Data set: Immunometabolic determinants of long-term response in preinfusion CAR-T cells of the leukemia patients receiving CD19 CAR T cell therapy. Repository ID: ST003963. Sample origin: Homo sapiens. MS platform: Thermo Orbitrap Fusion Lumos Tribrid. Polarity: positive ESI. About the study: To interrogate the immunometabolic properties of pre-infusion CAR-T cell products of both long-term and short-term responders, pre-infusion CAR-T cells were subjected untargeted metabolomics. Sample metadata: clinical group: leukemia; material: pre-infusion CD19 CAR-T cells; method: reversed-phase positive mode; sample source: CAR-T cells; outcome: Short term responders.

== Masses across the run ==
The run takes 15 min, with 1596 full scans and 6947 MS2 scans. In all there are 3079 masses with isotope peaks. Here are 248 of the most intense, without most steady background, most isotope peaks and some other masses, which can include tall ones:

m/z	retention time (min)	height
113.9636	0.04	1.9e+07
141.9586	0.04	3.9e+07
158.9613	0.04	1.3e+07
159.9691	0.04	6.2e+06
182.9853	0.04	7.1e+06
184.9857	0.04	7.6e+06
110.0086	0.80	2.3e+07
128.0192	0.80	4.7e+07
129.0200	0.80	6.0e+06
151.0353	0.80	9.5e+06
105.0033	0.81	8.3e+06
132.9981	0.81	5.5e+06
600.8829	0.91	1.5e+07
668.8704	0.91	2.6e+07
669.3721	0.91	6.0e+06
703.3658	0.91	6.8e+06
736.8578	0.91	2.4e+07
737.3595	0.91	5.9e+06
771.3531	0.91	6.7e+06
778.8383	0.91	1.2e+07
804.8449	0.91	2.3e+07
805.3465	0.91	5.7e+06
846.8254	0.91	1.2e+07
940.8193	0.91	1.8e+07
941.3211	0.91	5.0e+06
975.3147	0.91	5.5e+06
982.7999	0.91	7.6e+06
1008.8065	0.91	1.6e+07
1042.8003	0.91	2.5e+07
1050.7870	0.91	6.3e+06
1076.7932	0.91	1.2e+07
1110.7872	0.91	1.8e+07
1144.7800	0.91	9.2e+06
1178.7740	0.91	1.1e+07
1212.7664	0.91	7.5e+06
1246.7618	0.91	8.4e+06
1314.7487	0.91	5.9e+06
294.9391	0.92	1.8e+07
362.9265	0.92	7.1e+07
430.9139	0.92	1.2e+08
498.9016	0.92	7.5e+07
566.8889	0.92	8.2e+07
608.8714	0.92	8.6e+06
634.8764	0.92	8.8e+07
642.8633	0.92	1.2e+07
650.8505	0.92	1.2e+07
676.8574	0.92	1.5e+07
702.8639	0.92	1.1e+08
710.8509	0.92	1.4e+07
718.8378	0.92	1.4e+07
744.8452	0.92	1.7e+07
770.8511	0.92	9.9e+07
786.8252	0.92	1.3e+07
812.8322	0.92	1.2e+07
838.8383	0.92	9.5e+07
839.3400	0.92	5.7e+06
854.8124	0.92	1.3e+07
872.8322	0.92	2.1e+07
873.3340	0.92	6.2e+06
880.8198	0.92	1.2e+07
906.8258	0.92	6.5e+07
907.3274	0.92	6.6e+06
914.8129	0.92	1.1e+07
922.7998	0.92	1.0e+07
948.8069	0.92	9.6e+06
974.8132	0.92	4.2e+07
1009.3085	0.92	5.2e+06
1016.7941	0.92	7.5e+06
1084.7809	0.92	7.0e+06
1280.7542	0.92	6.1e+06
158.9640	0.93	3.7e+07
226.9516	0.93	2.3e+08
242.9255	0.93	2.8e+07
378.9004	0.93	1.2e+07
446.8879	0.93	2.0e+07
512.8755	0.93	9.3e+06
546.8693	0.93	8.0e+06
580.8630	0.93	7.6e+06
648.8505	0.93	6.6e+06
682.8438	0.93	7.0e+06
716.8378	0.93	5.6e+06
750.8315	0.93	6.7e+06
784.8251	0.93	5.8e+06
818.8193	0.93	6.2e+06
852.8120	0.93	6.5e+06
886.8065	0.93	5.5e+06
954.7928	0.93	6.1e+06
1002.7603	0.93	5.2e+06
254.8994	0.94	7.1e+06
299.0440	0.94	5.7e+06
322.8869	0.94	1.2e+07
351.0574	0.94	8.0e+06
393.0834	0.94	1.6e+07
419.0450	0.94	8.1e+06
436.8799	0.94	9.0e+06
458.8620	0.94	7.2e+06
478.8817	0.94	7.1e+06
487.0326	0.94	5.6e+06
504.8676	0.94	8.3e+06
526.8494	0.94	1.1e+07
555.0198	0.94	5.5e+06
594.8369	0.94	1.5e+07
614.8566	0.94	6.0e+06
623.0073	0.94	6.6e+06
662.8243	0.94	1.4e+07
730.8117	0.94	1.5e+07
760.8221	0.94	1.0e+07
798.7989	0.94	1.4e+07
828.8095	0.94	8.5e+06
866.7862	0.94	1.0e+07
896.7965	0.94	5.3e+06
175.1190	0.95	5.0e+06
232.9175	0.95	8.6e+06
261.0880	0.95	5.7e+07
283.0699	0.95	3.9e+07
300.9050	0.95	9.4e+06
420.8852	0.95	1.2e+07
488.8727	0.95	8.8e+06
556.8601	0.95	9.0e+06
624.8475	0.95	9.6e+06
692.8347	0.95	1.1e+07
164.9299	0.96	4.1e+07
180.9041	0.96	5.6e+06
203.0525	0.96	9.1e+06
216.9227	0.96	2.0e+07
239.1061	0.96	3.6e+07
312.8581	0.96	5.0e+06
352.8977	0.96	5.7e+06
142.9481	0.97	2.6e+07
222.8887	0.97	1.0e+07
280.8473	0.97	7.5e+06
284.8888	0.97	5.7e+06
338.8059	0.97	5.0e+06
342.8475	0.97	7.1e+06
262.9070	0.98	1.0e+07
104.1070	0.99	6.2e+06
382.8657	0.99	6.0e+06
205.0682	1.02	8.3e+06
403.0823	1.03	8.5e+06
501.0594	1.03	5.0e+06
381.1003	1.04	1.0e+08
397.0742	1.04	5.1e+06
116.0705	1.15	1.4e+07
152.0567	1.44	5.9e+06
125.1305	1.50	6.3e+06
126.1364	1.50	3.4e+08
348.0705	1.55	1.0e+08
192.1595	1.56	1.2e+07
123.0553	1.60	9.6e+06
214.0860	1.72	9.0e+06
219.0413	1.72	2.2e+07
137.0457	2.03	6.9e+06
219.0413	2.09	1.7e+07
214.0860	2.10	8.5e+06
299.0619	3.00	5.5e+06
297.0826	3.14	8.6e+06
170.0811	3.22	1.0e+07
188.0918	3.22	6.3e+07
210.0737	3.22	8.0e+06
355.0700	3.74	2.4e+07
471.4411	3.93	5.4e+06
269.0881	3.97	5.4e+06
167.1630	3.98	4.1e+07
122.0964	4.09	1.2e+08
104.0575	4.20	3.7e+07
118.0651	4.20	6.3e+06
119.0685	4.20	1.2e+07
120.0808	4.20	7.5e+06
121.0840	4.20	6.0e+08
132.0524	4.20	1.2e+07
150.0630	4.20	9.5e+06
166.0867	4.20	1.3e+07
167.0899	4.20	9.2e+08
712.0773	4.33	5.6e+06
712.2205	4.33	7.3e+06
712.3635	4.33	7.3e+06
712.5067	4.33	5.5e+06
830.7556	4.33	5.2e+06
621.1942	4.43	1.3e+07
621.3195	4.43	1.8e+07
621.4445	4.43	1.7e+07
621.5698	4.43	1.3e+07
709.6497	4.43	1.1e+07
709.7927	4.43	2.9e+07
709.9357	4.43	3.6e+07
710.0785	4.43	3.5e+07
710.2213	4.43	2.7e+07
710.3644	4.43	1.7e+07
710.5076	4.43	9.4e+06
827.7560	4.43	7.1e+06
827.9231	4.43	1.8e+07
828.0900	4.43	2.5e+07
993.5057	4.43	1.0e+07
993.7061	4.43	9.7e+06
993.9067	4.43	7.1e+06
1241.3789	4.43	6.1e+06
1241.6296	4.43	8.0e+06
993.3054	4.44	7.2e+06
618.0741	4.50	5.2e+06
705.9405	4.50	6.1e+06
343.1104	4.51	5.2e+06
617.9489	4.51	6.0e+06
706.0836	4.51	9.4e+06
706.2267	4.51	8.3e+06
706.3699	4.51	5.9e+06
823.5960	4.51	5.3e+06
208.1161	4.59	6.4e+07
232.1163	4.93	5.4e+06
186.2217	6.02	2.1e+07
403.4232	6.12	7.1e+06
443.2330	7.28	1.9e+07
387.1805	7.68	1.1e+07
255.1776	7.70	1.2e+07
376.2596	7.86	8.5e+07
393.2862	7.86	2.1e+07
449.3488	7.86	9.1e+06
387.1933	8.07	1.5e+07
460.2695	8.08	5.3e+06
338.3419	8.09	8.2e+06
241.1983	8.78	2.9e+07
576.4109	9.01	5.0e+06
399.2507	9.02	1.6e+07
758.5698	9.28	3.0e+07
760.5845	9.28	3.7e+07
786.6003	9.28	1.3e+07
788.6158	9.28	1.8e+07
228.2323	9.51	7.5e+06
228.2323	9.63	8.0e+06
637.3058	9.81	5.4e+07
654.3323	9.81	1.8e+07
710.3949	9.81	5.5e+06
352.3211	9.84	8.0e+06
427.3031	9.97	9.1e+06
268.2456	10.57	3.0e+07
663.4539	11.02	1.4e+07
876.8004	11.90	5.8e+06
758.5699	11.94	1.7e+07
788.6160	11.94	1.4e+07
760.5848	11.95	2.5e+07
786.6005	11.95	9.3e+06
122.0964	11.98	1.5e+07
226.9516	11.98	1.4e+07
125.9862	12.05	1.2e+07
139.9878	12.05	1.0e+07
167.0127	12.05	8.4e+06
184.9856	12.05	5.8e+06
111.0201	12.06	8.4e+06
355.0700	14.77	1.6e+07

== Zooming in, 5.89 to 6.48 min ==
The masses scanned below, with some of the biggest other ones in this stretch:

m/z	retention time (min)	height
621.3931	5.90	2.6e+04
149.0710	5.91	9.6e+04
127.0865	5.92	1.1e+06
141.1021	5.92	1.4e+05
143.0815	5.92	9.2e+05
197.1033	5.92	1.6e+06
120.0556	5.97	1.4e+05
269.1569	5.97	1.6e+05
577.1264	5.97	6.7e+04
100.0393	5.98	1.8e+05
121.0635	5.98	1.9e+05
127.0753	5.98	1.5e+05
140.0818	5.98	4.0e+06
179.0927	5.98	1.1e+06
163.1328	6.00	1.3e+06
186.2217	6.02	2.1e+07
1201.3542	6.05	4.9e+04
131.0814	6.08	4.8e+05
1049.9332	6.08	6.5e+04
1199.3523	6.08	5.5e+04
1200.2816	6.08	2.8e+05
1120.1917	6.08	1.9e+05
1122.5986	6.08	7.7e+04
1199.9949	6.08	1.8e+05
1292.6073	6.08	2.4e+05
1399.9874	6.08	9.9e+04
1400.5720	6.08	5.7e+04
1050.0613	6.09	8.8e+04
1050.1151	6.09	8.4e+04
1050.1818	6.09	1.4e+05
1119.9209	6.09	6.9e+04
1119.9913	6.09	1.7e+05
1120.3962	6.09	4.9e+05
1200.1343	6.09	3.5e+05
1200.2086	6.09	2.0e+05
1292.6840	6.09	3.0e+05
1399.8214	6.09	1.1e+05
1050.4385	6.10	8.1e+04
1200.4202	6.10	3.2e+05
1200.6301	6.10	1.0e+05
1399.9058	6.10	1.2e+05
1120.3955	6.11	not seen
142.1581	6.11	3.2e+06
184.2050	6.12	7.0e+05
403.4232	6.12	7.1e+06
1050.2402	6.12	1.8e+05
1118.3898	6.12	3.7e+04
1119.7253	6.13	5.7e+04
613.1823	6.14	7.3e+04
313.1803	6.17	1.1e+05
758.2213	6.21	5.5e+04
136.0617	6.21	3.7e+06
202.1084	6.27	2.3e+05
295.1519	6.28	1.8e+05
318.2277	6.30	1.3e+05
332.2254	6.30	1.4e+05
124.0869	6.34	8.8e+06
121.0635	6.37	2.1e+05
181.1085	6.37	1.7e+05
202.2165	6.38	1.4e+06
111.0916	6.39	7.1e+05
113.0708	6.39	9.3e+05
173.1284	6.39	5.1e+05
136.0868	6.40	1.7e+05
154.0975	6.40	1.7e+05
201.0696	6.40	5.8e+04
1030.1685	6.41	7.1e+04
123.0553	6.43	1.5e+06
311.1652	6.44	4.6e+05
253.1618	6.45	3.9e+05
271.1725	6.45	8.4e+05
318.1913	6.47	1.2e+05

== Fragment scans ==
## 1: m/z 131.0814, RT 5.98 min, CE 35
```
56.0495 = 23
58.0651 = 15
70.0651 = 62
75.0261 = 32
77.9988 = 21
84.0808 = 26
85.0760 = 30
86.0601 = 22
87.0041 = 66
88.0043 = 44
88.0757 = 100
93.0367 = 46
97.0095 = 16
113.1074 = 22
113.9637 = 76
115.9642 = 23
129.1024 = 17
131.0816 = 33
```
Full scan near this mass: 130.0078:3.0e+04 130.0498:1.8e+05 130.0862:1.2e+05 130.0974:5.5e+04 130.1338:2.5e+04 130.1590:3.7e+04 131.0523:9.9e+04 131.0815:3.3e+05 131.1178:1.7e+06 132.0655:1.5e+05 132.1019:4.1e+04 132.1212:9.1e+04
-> C5H11N2O2+; most likely C5H10N2O2 as [M+H]+. No structure assigned. The spectrum may be mixed.

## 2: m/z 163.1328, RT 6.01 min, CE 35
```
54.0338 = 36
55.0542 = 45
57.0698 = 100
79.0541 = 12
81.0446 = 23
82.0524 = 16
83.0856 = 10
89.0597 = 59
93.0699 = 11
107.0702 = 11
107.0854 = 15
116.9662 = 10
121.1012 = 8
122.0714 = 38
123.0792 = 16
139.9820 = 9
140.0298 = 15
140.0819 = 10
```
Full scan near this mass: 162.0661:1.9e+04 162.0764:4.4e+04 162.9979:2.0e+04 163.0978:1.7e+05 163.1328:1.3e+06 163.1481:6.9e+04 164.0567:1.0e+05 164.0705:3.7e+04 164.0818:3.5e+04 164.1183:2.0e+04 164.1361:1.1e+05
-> C8H19O3+; most likely C8H18O3 as [M+H]+. No structure assigned. (p = 0.88).
Annotated peaks: 107.0702 C4H11O3+ (C4H8 lost); 93.0699 C7H9+; 89.0597 C4H9O2+ (C4H10O lost); 83.0856 C6H11+; 79.0541 C6H7+; 57.0698 C4H9+ (C4H10O3 lost); 55.0542 C4H7+

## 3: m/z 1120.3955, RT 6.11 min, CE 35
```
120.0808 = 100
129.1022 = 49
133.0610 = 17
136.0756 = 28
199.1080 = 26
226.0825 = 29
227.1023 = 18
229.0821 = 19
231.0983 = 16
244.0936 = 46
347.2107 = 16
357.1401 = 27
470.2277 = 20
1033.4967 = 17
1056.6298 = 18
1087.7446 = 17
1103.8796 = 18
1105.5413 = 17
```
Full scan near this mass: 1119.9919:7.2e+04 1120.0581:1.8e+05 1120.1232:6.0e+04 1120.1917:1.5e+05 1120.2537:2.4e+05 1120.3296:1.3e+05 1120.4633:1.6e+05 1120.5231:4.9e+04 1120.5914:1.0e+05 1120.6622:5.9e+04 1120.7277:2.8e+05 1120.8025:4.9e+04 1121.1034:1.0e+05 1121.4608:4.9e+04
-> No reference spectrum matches. No confident formula. Low-mass fragments fit 136.0756 C8H10NO+, 129.1022 C6H13N2O+, 120.0808 C8H10N+.

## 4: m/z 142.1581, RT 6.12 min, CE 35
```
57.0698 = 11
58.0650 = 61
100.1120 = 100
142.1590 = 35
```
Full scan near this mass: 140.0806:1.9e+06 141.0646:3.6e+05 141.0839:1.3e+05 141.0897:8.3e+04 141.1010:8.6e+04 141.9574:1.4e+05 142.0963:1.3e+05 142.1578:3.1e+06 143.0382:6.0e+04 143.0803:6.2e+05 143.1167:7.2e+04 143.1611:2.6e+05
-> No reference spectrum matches. No confident formula. Precursor loses C3H6 to 100.1120. Low-mass fragments fit 100.1120 C6H14N+, 58.0650 C3H8N+, 57.0698 C4H9+.

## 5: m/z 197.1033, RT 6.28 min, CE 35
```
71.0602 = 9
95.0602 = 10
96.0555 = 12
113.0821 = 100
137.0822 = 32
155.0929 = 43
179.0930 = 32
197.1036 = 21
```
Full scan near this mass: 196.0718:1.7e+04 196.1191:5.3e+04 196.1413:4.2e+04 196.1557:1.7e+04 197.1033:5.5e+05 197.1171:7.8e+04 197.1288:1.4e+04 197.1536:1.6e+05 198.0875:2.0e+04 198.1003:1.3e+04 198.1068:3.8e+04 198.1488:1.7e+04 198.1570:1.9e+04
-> C8H13N4O2+; most likely C8H12N4O2 as [M+H]+. No structure assigned. (p = 0.97).
Annotated peaks: 197.1036 precursor; 179.0930 C8H11N4O+ (H2O lost); 155.0929 C6H11N4O+ (C2H2O lost); 137.0822 C6H9N4+ (C2H4O2 lost); 113.0821 C4H9N4+ (C4H4O2 lost); 96.0555 C4H6N3+ (C4H7NO2 lost); 95.0602 C5H7N2+ (C3H6N2O2 lost); 71.0602 C3H7N2+ (C5H6N2O2 lost)

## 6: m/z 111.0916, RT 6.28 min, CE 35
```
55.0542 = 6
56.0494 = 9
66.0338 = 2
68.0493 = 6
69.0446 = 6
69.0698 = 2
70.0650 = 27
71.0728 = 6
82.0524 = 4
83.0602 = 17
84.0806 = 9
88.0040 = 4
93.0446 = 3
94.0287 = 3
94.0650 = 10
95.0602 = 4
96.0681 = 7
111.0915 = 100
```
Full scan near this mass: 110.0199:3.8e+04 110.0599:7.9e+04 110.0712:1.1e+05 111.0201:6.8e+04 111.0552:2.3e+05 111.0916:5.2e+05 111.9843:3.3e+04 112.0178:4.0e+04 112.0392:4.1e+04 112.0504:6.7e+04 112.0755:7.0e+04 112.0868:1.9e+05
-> Ion formula C6H11N2+; adduct and structure open. (p = 1.00).
Annotated peaks: 111.0915 precursor; 95.0602 C5H7N2+ (CH4 lost); 94.0650 C6H8N+ (NH3 lost); 84.0806 C5H10N+ (HCN lost); 83.0602 C4H7N2+ (C2H4 lost); 70.0650 C4H8N+ (C2H3N lost); 69.0698 C5H9+ (CH2N2 lost); 69.0446 C3H5N2+ (C3H6 lost); 68.0493 C4H6N+ (C2H5N lost); 66.0338 C4H4N+ (C2H7N lost); 56.0494 C3H6N+ (C3H5N lost); 55.0542 C4H7+ (C2H4N2 lost)

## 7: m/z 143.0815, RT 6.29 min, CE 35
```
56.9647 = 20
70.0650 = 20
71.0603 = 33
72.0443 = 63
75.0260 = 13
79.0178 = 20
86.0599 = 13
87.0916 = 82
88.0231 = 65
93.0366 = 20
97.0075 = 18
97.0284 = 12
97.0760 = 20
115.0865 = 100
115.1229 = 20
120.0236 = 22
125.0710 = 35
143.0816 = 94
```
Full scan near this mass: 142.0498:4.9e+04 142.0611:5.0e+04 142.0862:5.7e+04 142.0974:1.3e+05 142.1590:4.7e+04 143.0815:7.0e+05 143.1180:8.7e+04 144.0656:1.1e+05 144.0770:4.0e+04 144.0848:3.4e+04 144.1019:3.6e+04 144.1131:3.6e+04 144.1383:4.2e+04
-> Ion formula C6H11N2O2+; adduct and structure open. (p = 0.98).
Annotated peaks: 143.0816 precursor; 125.0710 C6H9N2O+ (H2O lost); 115.0865 C5H11N2O+ (CO lost); 97.0760 C5H9N2+ (CH2O2 lost); 97.0284 C5H5O2+ (CH6N2 lost); 87.0916 C4H11N2+ (C2O2 lost); 86.0599 C4H8NO+ (C2H3NO lost); 79.0178 C5H3O+; 72.0443 C3H6NO+ (C3H5NO lost); 71.0603 C3H7N2+ (C3H4O2 lost); 70.0650 C4H8N+ (C2H3NO2 lost)

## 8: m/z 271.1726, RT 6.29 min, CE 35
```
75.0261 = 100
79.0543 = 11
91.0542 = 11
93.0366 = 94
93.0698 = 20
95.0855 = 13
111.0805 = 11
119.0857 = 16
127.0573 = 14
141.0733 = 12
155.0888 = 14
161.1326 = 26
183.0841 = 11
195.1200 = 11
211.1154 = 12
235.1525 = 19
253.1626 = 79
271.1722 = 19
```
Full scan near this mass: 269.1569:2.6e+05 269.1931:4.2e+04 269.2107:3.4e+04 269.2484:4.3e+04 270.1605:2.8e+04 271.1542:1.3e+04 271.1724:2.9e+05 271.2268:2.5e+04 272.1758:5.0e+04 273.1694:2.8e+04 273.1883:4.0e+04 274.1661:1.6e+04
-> Precursor ion composition C15H27O2S+; no structure assigned.
Annotated peaks: 271.1722 precursor; 253.1626 C15H25OS+ (H2O lost); 211.1154 C12H19OS+ (C3H8O lost); 195.1200 C12H19S+ (C3H8O2 lost); 183.0841 C10H15OS+ (C5H12O lost); 161.1326 C12H17+; 155.0888 C9H15S+ (C6H12O2 lost); 141.0733 C8H13S+ (C7H14O2 lost); 127.0573 C7H11S+ (C8H16O2 lost); 119.0857 C9H11+; 111.0805 C7H11O+ (C8H16OS lost); 95.0855 C7H11+ (C8H16O2S lost); 93.0698 C7H9+ (C8H18O2S lost); 93.0366 C3H9OS+ (C12H18O lost); 91.0542 C7H7+; 79.0543 C6H7+ (C9H20O2S lost); 75.0261 C3H7S+ (C12H20O2 lost)

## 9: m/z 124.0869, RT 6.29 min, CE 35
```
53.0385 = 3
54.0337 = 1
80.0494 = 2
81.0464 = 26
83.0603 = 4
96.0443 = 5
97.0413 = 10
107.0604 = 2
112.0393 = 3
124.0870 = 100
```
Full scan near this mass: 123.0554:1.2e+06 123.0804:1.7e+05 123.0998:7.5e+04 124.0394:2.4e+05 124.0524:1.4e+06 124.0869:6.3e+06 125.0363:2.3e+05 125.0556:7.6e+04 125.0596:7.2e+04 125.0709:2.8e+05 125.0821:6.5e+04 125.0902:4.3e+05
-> C6H10N3+; most likely C6H9N3 as [M+H]+. No structure assigned.

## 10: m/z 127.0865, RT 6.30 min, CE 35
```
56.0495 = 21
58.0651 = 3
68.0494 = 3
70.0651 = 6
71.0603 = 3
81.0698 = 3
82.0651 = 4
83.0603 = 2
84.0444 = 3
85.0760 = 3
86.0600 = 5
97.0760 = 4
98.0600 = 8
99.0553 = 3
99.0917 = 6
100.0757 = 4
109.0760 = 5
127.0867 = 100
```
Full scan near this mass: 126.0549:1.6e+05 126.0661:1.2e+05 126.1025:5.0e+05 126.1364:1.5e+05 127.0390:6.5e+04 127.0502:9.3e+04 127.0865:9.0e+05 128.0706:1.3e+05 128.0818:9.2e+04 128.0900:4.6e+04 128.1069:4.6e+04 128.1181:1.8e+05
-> Ion formula C6H11N2O+; adduct and structure open. (p = 1.00).
Annotated peaks: 127.0867 precursor; 109.0760 C6H9N2+ (H2O lost); 100.0757 C5H10NO+ (HCN lost); 99.0917 C5H11N2+ (CO lost); 99.0553 C4H7N2O+ (C2H4 lost); 98.0600 C5H8NO+ (CH3N lost); 97.0760 C5H9N2+ (CH2O lost); 86.0600 C4H8NO+ (C2H3N lost); 85.0760 C4H9N2+ (C2H2O lost); 84.0444 C4H6NO+ (C2H5N lost); 83.0603 C4H7N2+ (C2H4O lost); 82.0651 C5H8N+ (CH3NO lost); 71.0603 C3H7N2+ (C3H4O lost); 70.0651 C4H8N+ (C2H3NO lost); 68.0494 C4H6N+ (C2H5NO lost); 58.0651 C3H8N+ (C3H3NO lost); 56.0495 C3H6N+ (C3H5NO lost)

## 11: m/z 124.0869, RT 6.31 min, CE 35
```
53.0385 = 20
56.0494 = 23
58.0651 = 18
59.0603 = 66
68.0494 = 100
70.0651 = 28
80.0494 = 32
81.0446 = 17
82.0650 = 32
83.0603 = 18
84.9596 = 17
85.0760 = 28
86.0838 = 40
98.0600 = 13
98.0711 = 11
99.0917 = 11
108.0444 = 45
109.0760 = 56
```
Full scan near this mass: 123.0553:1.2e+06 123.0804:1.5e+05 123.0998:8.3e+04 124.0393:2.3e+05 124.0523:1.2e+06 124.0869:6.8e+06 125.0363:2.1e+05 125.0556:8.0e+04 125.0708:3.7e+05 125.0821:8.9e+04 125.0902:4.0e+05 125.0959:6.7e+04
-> Ion formula C6H10N3+; adduct and structure open. (p = 0.93).
Annotated peaks: 98.0711 C4H8N3+ (C2H2 lost); 85.0760 C4H9N2+ (C2HN lost); 83.0603 C4H7N2+ (C2H3N lost); 82.0650 C5H8N+ (CH2N2 lost); 81.0446 C4H5N2+ (C2H5N lost); 80.0494 C5H6N+ (CH4N2 lost); 70.0651 C4H8N+ (C2H2N2 lost); 68.0494 C4H6N+ (C2H4N2 lost); 59.0603 C2H7N2+ (C4H3N lost); 58.0651 C3H8N+ (C3H2N2 lost); 56.0494 C3H6N+ (C3H4N2 lost); 53.0385 C4H5+ (C2H5N3 lost)

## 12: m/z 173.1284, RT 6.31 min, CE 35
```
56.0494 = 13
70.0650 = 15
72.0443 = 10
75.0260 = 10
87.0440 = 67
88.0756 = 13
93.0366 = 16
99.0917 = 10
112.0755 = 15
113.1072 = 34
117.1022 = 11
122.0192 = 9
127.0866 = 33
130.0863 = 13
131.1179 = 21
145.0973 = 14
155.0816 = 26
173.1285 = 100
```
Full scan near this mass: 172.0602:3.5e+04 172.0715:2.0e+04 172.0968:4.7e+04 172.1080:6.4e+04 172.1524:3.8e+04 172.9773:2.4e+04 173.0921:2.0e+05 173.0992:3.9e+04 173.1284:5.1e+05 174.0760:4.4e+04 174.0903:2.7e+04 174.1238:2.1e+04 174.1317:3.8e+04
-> C8H17N2O2+; most likely C8H16N2O2 as [M+H]+. No structure assigned. (p = 0.84).
Annotated peaks: 173.1285 precursor; 145.0973 C6H13N2O2+ (C2H4 lost); 131.1179 C6H15N2O+ (C2H2O lost); 130.0863 C6H12NO2+ (C2H5N lost); 127.0866 C6H11N2O+ (C2H6O lost); 117.1022 C5H13N2O+ (C3H4O lost); 113.1072 C6H13N2+ (C2H4O2 lost); 112.0755 C6H10NO+ (C2H7NO lost); 99.0917 C5H11N2+ (C3H6O2 lost); 88.0756 C4H10NO+ (C4H7NO lost); 87.0440 C4H7O2+ (C4H10N2 lost); 72.0443 C3H6NO+ (C5H11NO lost); 70.0650 C4H8N+ (C4H9NO2 lost); 56.0494 C3H6N+ (C5H11NO2 lost)
Candidates for C8H16N2O2 [M+H]+, with the chance of each: 2-piperazin-1-ylethyl acetate, CC(=O)OCCN1CCNCC1 0.22; 1-[4-(2-hydroxyethyl)piperazin-1-yl]ethanone, CC(=O)N1CCN(CCO)CC1 0.06; not listed 0.72

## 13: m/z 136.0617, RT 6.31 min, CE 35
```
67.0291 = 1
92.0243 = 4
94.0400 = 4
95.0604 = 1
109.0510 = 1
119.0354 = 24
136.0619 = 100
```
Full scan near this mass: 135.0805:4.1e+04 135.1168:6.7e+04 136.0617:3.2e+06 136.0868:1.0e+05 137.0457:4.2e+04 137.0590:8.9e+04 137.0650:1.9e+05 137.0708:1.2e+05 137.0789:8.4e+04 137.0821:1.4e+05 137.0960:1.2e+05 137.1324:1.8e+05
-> Adenine, C5H5N5, [M+H]+, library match (level 2). SMILES Nc1ncnc2[nH]cnc12. Compound class: Organoheterocyclic compounds / Imidazopyrimidines.
Annotated peaks: 136.0619 precursor; 119.0354 C5H3N4+ (NH3 lost); 109.0510 C4H5N4+ (HCN lost); 94.0400 C4H4N3+ (CH2N2 lost); 92.0243 C4H2N3+ (CH4N2 lost); 67.0291 C3H3N2+ (C2H3N3 lost)

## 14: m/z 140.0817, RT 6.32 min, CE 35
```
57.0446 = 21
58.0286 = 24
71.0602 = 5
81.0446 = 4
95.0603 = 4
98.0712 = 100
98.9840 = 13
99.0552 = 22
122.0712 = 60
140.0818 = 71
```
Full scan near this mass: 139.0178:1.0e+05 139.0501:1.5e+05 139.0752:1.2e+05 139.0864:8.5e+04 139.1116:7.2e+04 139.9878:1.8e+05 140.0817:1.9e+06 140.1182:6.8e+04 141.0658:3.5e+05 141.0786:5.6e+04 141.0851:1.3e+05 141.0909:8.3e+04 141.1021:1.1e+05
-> C6H10N3O+; most likely C6H9N3O as [M+H]+. No structure assigned. (p = 0.98). Likely class: Organonitrogen compounds.
Annotated peaks: 140.0818 precursor; 122.0712 C6H8N3+ (H2O lost); 99.0552 C4H7N2O+ (C2H3N lost); 98.0712 C4H8N3+ (C2H2O lost); 95.0603 C5H7N2+ (CH3NO lost); 81.0446 C4H5N2+ (C2H5NO lost); 71.0602 C3H7N2+ (C3H3NO lost); 58.0286 C2H4NO+ (C4H6N2 lost); 57.0446 C2H5N2+ (C4H5NO lost)
Candidates, with the chance of each: N-(3-methyl-1H-imidazol-3-ium-5-yl)acetamide, CC(=O)Nc1c[n+](C)c[nH]1 as [M+H]+ 0.06; N-(1-methylpyrazol-4-yl)acetamide, CC(=O)Nc1cnn(C)c1 as [M+H]+ 0.06; not listed 0.88

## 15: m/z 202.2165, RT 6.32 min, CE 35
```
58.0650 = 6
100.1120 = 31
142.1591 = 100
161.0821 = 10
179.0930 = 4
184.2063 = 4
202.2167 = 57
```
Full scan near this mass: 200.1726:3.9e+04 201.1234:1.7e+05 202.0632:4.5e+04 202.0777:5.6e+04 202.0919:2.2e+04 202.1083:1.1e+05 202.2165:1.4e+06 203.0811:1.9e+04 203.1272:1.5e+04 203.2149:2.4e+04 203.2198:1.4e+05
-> C12H28NO+; most likely C12H27NO as [M+H]+. No structure assigned. (p = 0.97). Likely class: Organonitrogen compounds.
Annotated peaks: 202.2167 precursor; 184.2063 C12H26N+ (H2O lost); 142.1591 C9H20N+ (C3H8O lost); 100.1120 C6H14N+ (C6H14O lost); 58.0650 C3H8N+ (C9H20O lost)
Candidates for C12H27NO [M+H]+, with the chance of each: 4-(dibutylamino)butan-2-ol, CCCCN(CCCC)CCC(C)O (in silico) 0.17; not listed 0.83

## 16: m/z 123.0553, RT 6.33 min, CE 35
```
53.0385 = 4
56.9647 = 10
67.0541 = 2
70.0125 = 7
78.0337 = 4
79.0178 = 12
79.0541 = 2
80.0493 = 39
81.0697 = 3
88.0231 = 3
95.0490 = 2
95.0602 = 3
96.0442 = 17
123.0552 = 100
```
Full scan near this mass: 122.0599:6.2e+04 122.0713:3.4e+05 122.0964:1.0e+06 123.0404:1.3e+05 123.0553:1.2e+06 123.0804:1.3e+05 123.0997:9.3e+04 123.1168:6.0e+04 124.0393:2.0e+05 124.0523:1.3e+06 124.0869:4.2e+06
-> C6H6N2O, [M+H]+: Nicotinamide or an isomer (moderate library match). c1(C(N)=O)cccnc1 The spectrum does not separate it from Isonicotinamide (NC(=O)c1ccncc1). Belongs to Organoheterocyclic compounds / Pyridines and derivatives.
Annotated peaks: 123.0552 precursor; 96.0442 C5H6NO+ (HCN lost); 80.0493 C5H6N+ (HNCO lost); 78.0337 C5H4N+ (CH3NO lost); 53.0385 C4H5+ (C2H2N2O lost)

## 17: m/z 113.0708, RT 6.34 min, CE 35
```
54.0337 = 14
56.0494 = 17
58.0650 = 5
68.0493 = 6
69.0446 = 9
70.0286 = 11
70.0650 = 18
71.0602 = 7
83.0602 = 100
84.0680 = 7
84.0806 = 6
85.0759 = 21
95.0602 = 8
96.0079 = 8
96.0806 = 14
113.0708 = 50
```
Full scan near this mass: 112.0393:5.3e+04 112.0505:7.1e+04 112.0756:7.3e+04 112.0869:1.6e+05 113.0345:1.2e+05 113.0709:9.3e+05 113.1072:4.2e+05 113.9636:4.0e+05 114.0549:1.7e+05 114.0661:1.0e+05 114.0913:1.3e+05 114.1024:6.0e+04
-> C5H9N2O+; most likely C5H8N2O as [M+H]+. No structure assigned. (p = 0.75).
Annotated peaks: 113.0708 precursor; 95.0602 C5H7N2+ (H2O lost); 85.0759 C4H9N2+ (CO lost); 83.0602 C4H7N2+ (CH2O lost); 71.0602 C3H7N2+ (C2H2O lost); 70.0650 C4H8N+ (HNCO lost); 70.0286 C3H4NO+ (C2H5N lost); 69.0446 C3H5N2+ (C2H4O lost); 68.0493 C4H6N+ (CH3NO lost); 58.0650 C3H8N+ (C2HNO lost); 56.0494 C3H6N+ (C2H3NO lost); 54.0337 C3H4N+ (C2H5NO lost)
Candidates for C5H8N2O [M+H]+, with the chance of each: C1CNC(C2CO2)=N1 (in silico) 0.05; 3-methyl-2H-imidazole-1-carbaldehyde, CN1C=CN(C=O)C1 0.04; 2-methyl-1,3-dihydroimidazole-2-carbaldehyde, CC1(C=O)NC=CN1 0.04; 3-methyl-1,2-dihydroimidazole-2-carbaldehyde, CN1C=CNC1C=O 0.04; not listed 0.83

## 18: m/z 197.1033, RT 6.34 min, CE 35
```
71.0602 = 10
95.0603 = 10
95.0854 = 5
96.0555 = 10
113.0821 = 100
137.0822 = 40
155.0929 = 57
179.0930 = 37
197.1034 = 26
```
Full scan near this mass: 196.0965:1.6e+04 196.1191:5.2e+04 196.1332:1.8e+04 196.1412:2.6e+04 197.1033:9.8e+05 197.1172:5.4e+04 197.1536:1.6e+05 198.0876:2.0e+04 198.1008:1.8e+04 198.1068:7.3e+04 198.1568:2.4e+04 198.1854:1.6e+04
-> C8H13N4O2+; most likely C8H12N4O2 as [M+H]+. No structure assigned. (p = 0.98).
Annotated peaks: 197.1034 precursor; 179.0930 C8H11N4O+ (H2O lost); 155.0929 C6H11N4O+ (C2H2O lost); 137.0822 C6H9N4+ (C2H4O2 lost); 113.0821 C4H9N4+ (C4H4O2 lost); 96.0555 C4H6N3+ (C4H7NO2 lost); 95.0603 C5H7N2+ (C3H6N2O2 lost); 71.0602 C3H7N2+ (C5H6N2O2 lost)

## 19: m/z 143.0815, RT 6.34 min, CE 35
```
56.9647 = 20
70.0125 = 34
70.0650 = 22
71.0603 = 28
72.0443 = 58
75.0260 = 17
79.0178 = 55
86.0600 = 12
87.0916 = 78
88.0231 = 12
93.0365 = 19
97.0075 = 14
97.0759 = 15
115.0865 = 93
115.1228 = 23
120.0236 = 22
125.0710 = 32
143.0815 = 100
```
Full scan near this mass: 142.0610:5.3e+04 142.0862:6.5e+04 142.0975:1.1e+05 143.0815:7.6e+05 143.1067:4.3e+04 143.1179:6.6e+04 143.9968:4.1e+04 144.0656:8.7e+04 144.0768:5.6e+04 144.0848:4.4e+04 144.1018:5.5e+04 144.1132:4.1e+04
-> Ion formula C6H11N2O2+; adduct and structure open. (p = 0.98).
Annotated peaks: 143.0815 precursor; 125.0710 C6H9N2O+ (H2O lost); 115.0865 C5H11N2O+ (CO lost); 97.0759 C5H9N2+ (CH2O2 lost); 87.0916 C4H11N2+ (C2O2 lost); 86.0600 C4H8NO+ (C2H3NO lost); 79.0178 C5H3O+; 72.0443 C3H6NO+ (C3H5NO lost); 71.0603 C3H7N2+ (C3H4O2 lost); 70.0650 C4H8N+ (C2H3NO2 lost)

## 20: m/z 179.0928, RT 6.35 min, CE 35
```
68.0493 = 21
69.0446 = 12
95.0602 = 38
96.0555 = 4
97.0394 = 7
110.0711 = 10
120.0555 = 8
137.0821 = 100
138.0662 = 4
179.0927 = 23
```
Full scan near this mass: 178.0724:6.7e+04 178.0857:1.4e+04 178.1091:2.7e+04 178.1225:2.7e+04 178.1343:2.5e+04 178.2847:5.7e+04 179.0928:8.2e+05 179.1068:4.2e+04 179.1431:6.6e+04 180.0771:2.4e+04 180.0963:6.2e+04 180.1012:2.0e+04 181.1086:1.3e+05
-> Ion formula C8H11N4O+; adduct and structure open. (p = 1.00).
Annotated peaks: 179.0927 precursor; 138.0662 C6H8N3O+ (C2H3N lost); 137.0821 C6H9N4+ (C2H2O lost); 120.0555 C6H6N3+ (C2H5NO lost); 110.0711 C5H8N3+ (C3H3NO lost); 97.0394 C4H5N2O+ (C4H6N2 lost); 96.0555 C4H6N3+ (C4H5NO lost); 95.0602 C5H7N2+ (C3H4N2O lost); 69.0446 C3H5N2+ (C5H6N2O lost); 68.0493 C4H6N+ (C4H5N3O lost)

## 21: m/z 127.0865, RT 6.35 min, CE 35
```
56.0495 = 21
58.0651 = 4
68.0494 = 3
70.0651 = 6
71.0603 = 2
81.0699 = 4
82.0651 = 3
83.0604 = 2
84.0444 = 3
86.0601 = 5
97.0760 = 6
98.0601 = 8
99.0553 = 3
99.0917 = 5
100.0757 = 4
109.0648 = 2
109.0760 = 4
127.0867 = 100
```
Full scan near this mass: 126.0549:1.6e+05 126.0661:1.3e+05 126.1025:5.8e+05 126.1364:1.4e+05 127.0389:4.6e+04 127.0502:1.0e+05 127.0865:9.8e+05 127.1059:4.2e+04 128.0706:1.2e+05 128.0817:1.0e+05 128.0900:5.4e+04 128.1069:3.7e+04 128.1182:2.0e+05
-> Ion formula C6H11N2O+; adduct and structure open. (p = 1.00).
Annotated peaks: 127.0867 precursor; 109.0760 C6H9N2+ (H2O lost); 100.0757 C5H10NO+ (HCN lost); 99.0917 C5H11N2+ (CO lost); 99.0553 C4H7N2O+ (C2H4 lost); 98.0601 C5H8NO+ (CH3N lost); 97.0760 C5H9N2+ (CH2O lost); 86.0601 C4H8NO+ (C2H3N lost); 84.0444 C4H6NO+ (C2H5N lost); 83.0604 C4H7N2+ (C2H4O lost); 82.0651 C5H8N+ (CH3NO lost); 71.0603 C3H7N2+ (C3H4O lost); 70.0651 C4H8N+ (C2H3NO lost); 68.0494 C4H6N+ (C2H5NO lost); 58.0651 C3H8N+ (C3H3NO lost); 56.0495 C3H6N+ (C3H5NO lost)

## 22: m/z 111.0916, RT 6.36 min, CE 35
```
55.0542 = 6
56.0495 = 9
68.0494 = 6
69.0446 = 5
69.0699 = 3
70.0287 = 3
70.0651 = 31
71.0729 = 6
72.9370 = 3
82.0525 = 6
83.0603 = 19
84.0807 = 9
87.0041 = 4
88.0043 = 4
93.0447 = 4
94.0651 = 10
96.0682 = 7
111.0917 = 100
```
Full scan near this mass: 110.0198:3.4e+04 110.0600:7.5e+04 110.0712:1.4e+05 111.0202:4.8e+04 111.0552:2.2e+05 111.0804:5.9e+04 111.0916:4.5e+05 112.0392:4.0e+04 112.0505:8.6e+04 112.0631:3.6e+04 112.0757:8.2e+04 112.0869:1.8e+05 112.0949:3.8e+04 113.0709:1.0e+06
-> Ion formula C6H11N2+; adduct and structure open. (p = 1.00).
Annotated peaks: 111.0917 precursor; 94.0651 C6H8N+ (NH3 lost); 84.0807 C5H10N+ (HCN lost); 83.0603 C4H7N2+ (C2H4 lost); 70.0651 C4H8N+ (C2H3N lost); 69.0699 C5H9+ (CH2N2 lost); 69.0446 C3H5N2+ (C3H6 lost); 68.0494 C4H6N+ (C2H5N lost); 56.0495 C3H6N+ (C3H5N lost); 55.0542 C4H7+ (C2H4N2 lost)

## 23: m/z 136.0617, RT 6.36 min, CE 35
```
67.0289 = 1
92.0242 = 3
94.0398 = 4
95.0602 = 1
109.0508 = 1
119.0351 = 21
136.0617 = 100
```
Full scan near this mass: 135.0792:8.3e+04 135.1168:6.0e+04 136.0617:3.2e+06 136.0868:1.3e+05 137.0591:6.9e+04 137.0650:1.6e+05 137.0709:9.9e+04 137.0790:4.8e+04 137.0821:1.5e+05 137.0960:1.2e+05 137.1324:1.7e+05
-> [M+H]+ of Adenine (C5H5N5); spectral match. Nc1ncnc2[nH]cnc12. Compound class: Organoheterocyclic compounds / Imidazopyrimidines.
Annotated peaks: 136.0617 precursor; 119.0351 C5H3N4+ (NH3 lost); 109.0508 C4H5N4+ (HCN lost); 94.0398 C4H4N3+ (CH2N2 lost); 92.0242 C4H2N3+ (CH4N2 lost); 67.0289 C3H3N2+ (C2H3N3 lost)

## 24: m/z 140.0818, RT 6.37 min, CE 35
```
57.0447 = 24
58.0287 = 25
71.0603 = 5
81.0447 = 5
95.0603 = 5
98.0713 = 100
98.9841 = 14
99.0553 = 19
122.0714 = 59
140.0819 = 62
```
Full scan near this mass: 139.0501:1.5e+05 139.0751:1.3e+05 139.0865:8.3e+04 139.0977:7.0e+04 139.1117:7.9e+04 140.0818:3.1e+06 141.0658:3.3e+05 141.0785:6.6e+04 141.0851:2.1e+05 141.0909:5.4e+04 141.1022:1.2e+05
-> C6H10N3O+; most likely C6H9N3O as [M+H]+. No structure assigned. (p = 0.98). Likely class: Organonitrogen compounds.
Annotated peaks: 140.0819 precursor; 122.0714 C6H8N3+ (H2O lost); 99.0553 C4H7N2O+ (C2H3N lost); 98.0713 C4H8N3+ (C2H2O lost); 95.0603 C5H7N2+ (CH3NO lost); 81.0447 C4H5N2+ (C2H5NO lost); 71.0603 C3H7N2+ (C3H3NO lost); 58.0287 C2H4NO+ (C4H6N2 lost); 57.0447 C2H5N2+ (C4H5NO lost)
Candidates, with the chance of each: N-(3-methyl-1H-imidazol-3-ium-5-yl)acetamide, CC(=O)Nc1c[n+](C)c[nH]1 as [M+H]+ 0.06; N-(1-methylpyrazol-4-yl)acetamide, CC(=O)Nc1cnn(C)c1 as [M+H]+ 0.06; not listed 0.88

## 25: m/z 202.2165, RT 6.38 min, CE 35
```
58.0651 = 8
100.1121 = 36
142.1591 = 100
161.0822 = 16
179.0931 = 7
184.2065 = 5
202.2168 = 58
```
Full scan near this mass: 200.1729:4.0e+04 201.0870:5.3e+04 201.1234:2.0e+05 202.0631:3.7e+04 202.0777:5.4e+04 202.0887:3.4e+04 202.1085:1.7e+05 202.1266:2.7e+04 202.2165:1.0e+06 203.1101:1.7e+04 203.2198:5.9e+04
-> C12H28NO+; most likely C12H27NO as [M+H]+. No structure assigned. (p = 0.96). Likely class: Organonitrogen compounds.
Annotated peaks: 202.2168 precursor; 184.2065 C12H26N+ (H2O lost); 142.1591 C9H20N+ (C3H8O lost); 100.1121 C6H14N+ (C6H14O lost); 58.0651 C3H8N+ (C9H20O lost)
Candidates for C12H27NO [M+H]+, with the chance of each: 4-(dibutylamino)butan-2-ol, CCCCN(CCCC)CCC(C)O (in silico) 0.17; not listed 0.83

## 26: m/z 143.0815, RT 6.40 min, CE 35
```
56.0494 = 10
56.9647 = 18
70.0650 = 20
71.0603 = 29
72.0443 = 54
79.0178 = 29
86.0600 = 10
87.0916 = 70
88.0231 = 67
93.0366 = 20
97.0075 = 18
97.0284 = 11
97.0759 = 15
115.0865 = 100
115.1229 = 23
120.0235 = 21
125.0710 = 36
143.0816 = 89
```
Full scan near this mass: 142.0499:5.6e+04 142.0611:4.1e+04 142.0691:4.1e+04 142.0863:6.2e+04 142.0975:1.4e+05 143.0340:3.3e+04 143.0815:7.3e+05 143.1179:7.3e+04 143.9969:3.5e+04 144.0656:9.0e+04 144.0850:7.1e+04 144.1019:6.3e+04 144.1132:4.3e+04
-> Ion formula C6H11N2O2+; adduct and structure open. (p = 0.98).
Annotated peaks: 143.0816 precursor; 125.0710 C6H9N2O+ (H2O lost); 115.0865 C5H11N2O+ (CO lost); 97.0759 C5H9N2+ (CH2O2 lost); 97.0284 C5H5O2+ (CH6N2 lost); 87.0916 C4H11N2+ (C2O2 lost); 86.0600 C4H8NO+ (C2H3NO lost); 79.0178 C5H3O+; 72.0443 C3H6NO+ (C3H5NO lost); 71.0603 C3H7N2+ (C3H4O2 lost); 70.0650 C4H8N+ (C2H3NO2 lost); 56.0494 C3H6N+ (C3H5NO2 lost)

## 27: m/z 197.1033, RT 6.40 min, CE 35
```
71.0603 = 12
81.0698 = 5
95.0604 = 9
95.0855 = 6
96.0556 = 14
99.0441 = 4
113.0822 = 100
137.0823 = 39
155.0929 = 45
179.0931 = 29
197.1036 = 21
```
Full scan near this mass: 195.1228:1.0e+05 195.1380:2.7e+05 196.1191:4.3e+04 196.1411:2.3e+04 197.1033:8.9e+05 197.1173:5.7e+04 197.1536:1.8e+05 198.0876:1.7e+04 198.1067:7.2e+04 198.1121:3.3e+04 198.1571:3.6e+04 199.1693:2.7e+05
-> C8H13N4O2+; most likely C8H12N4O2 as [M+H]+. No structure assigned. (p = 0.96).
Annotated peaks: 197.1036 precursor; 179.0931 C8H11N4O+ (H2O lost); 155.0929 C6H11N4O+ (C2H2O lost); 137.0823 C6H9N4+ (C2H4O2 lost); 113.0822 C4H9N4+ (C4H4O2 lost); 99.0441 C5H7O2+ (C3H6N4 lost); 96.0556 C4H6N3+ (C4H7NO2 lost); 95.0604 C5H7N2+ (C3H6N2O2 lost); 81.0698 C6H9+ (C2H4N4O2 lost); 71.0603 C3H7N2+ (C5H6N2O2 lost)

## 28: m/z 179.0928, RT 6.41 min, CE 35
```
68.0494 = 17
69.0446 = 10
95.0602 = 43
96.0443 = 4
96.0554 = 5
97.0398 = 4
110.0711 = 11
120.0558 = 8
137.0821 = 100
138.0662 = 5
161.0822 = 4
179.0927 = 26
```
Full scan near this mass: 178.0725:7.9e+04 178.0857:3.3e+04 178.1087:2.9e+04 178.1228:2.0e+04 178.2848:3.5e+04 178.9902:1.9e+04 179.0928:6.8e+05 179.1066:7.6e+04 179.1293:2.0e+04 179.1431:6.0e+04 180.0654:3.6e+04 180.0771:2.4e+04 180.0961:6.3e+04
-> Ion formula C8H11N4O+; adduct and structure open. (p = 1.00).
Annotated peaks: 179.0927 precursor; 161.0822 C8H9N4+ (H2O lost); 138.0662 C6H8N3O+ (C2H3N lost); 137.0821 C6H9N4+ (C2H2O lost); 120.0558 C6H6N3+ (C2H5NO lost); 110.0711 C5H8N3+ (C3H3NO lost); 97.0398 C4H5N2O+ (C4H6N2 lost); 96.0554 C4H6N3+ (C4H5NO lost); 96.0443 C5H6NO+ (C3H5N3 lost); 95.0602 C5H7N2+ (C3H4N2O lost); 69.0446 C3H5N2+ (C5H6N2O lost); 68.0494 C4H6N+ (C4H5N3O lost)

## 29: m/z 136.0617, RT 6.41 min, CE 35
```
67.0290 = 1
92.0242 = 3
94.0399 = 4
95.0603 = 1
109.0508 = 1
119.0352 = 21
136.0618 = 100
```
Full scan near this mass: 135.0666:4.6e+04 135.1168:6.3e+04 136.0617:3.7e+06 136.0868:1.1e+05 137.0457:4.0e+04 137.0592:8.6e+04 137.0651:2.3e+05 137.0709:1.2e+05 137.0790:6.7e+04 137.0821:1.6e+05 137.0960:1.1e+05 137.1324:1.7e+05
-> Level 2: Adenine | C5H5N5 | [M+H]+ | Nc1ncnc2[nH]cnc12. (Imidazopyrimidines).
Annotated peaks: 136.0618 precursor; 119.0352 C5H3N4+ (NH3 lost); 109.0508 C4H5N4+ (HCN lost); 94.0399 C4H4N3+ (CH2N2 lost); 92.0242 C4H2N3+ (CH4N2 lost); 67.0290 C3H3N2+ (C2H3N3 lost)

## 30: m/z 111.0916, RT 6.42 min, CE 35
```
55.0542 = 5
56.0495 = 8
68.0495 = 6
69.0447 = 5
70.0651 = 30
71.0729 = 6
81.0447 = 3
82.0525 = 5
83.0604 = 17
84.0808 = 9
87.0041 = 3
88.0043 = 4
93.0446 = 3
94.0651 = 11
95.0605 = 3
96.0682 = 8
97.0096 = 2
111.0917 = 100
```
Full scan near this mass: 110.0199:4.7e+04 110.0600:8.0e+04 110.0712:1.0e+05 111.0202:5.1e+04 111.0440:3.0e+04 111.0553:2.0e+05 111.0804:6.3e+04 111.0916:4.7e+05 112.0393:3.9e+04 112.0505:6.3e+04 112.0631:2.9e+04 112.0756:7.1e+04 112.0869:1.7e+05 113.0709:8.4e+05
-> Ion formula C6H11N2+; adduct and structure open. (p = 1.00).
Annotated peaks: 111.0917 precursor; 95.0605 C5H7N2+ (CH4 lost); 94.0651 C6H8N+ (NH3 lost); 84.0808 C5H10N+ (HCN lost); 83.0604 C4H7N2+ (C2H4 lost); 81.0447 C4H5N2+ (C2H6 lost); 70.0651 C4H8N+ (C2H3N lost); 69.0447 C3H5N2+ (C3H6 lost); 68.0495 C4H6N+ (C2H5N lost); 56.0495 C3H6N+ (C3H5N lost); 55.0542 C4H7+ (C2H4N2 lost)

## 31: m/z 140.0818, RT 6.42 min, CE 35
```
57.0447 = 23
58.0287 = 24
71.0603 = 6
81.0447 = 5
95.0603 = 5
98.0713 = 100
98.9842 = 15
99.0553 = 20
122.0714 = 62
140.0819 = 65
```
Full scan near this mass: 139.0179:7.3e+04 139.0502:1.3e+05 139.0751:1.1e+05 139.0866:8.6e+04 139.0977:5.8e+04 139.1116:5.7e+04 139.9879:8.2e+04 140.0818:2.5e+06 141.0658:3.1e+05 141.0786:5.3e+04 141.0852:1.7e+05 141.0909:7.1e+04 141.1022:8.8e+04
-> C6H10N3O+; most likely C6H9N3O as [M+H]+. No structure assigned. (p = 0.98). Likely class: Organonitrogen compounds.
Annotated peaks: 140.0819 precursor; 122.0714 C6H8N3+ (H2O lost); 99.0553 C4H7N2O+ (C2H3N lost); 98.0713 C4H8N3+ (C2H2O lost); 95.0603 C5H7N2+ (CH3NO lost); 81.0447 C4H5N2+ (C2H5NO lost); 71.0603 C3H7N2+ (C3H3NO lost); 58.0287 C2H4NO+ (C4H6N2 lost); 57.0447 C2H5N2+ (C4H5NO lost)
Candidates, with the chance of each: N-(3-methyl-1H-imidazol-3-ium-5-yl)acetamide, CC(=O)Nc1c[n+](C)c[nH]1 as [M+H]+ 0.06; N-(1-methylpyrazol-4-yl)acetamide, CC(=O)Nc1cnn(C)c1 as [M+H]+ 0.06; not listed 0.88

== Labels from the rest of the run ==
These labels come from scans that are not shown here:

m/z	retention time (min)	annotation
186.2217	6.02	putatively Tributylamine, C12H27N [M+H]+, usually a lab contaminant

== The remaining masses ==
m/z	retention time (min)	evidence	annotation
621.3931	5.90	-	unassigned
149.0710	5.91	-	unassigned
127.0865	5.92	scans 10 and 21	C6H11N2O+
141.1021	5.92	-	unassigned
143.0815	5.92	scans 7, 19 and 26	C6H11N2O2+
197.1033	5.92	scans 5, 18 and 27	probably C8H12N4O2 [M+H]+
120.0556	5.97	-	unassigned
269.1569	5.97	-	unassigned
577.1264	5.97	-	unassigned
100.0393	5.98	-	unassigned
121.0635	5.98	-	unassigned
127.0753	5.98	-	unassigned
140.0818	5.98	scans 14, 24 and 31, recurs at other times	probably C6H9N3O [M+H]+ (perhaps background, or a peak's tail)
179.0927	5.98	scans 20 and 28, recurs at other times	C8H11N4O+ (perhaps background, or a peak's tail)
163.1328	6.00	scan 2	probably C8H18O3 [M+H]+
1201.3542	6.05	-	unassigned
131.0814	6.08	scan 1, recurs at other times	probably C5H10N2O2 [M+H]+ (the spectrum may be mixed) (perhaps background, or a peak's tail)
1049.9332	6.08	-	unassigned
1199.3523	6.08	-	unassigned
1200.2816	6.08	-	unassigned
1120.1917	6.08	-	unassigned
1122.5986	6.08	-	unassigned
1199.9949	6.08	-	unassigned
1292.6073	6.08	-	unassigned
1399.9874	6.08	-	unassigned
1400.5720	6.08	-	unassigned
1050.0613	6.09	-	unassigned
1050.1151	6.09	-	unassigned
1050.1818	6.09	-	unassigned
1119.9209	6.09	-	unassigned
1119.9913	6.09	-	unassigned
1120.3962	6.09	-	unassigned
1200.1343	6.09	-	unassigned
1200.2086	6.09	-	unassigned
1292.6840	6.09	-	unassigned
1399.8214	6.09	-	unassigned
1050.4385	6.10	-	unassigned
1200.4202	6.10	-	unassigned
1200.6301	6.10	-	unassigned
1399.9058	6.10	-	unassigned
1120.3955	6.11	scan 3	unassigned
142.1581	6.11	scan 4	unassigned
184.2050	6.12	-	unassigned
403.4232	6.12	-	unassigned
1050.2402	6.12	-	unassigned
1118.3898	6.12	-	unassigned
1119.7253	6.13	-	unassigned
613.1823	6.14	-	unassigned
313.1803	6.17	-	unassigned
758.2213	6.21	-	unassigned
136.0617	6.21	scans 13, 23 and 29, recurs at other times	putatively Adenine, C5H5N5 [M+H]+ (perhaps background, or a peak's tail)
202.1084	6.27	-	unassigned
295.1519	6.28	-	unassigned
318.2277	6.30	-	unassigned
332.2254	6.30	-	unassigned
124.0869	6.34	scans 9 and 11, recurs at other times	probably C6H9N3 [M+H]+ (perhaps background, or a peak's tail)
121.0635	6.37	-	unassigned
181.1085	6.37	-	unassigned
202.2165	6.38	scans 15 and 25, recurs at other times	probably C12H27NO [M+H]+ (perhaps background, or a peak's tail)
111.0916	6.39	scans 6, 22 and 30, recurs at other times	C6H11N2+ (perhaps background, or a peak's tail)
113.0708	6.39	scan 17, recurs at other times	probably C5H8N2O [M+H]+ (perhaps background, or a peak's tail)
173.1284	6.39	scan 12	probably C8H16N2O2 [M+H]+
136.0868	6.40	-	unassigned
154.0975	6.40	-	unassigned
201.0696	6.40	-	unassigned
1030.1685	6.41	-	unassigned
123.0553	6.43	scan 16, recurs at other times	tentatively Nicotinamide or an isomer, C6H6N2O [M+H]+ (perhaps background, or a peak's tail)
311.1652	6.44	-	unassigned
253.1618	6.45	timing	probably an in-source fragment of the molecule that gives 271.1725 (C15H27O2S+)
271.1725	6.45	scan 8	C15H27O2S+
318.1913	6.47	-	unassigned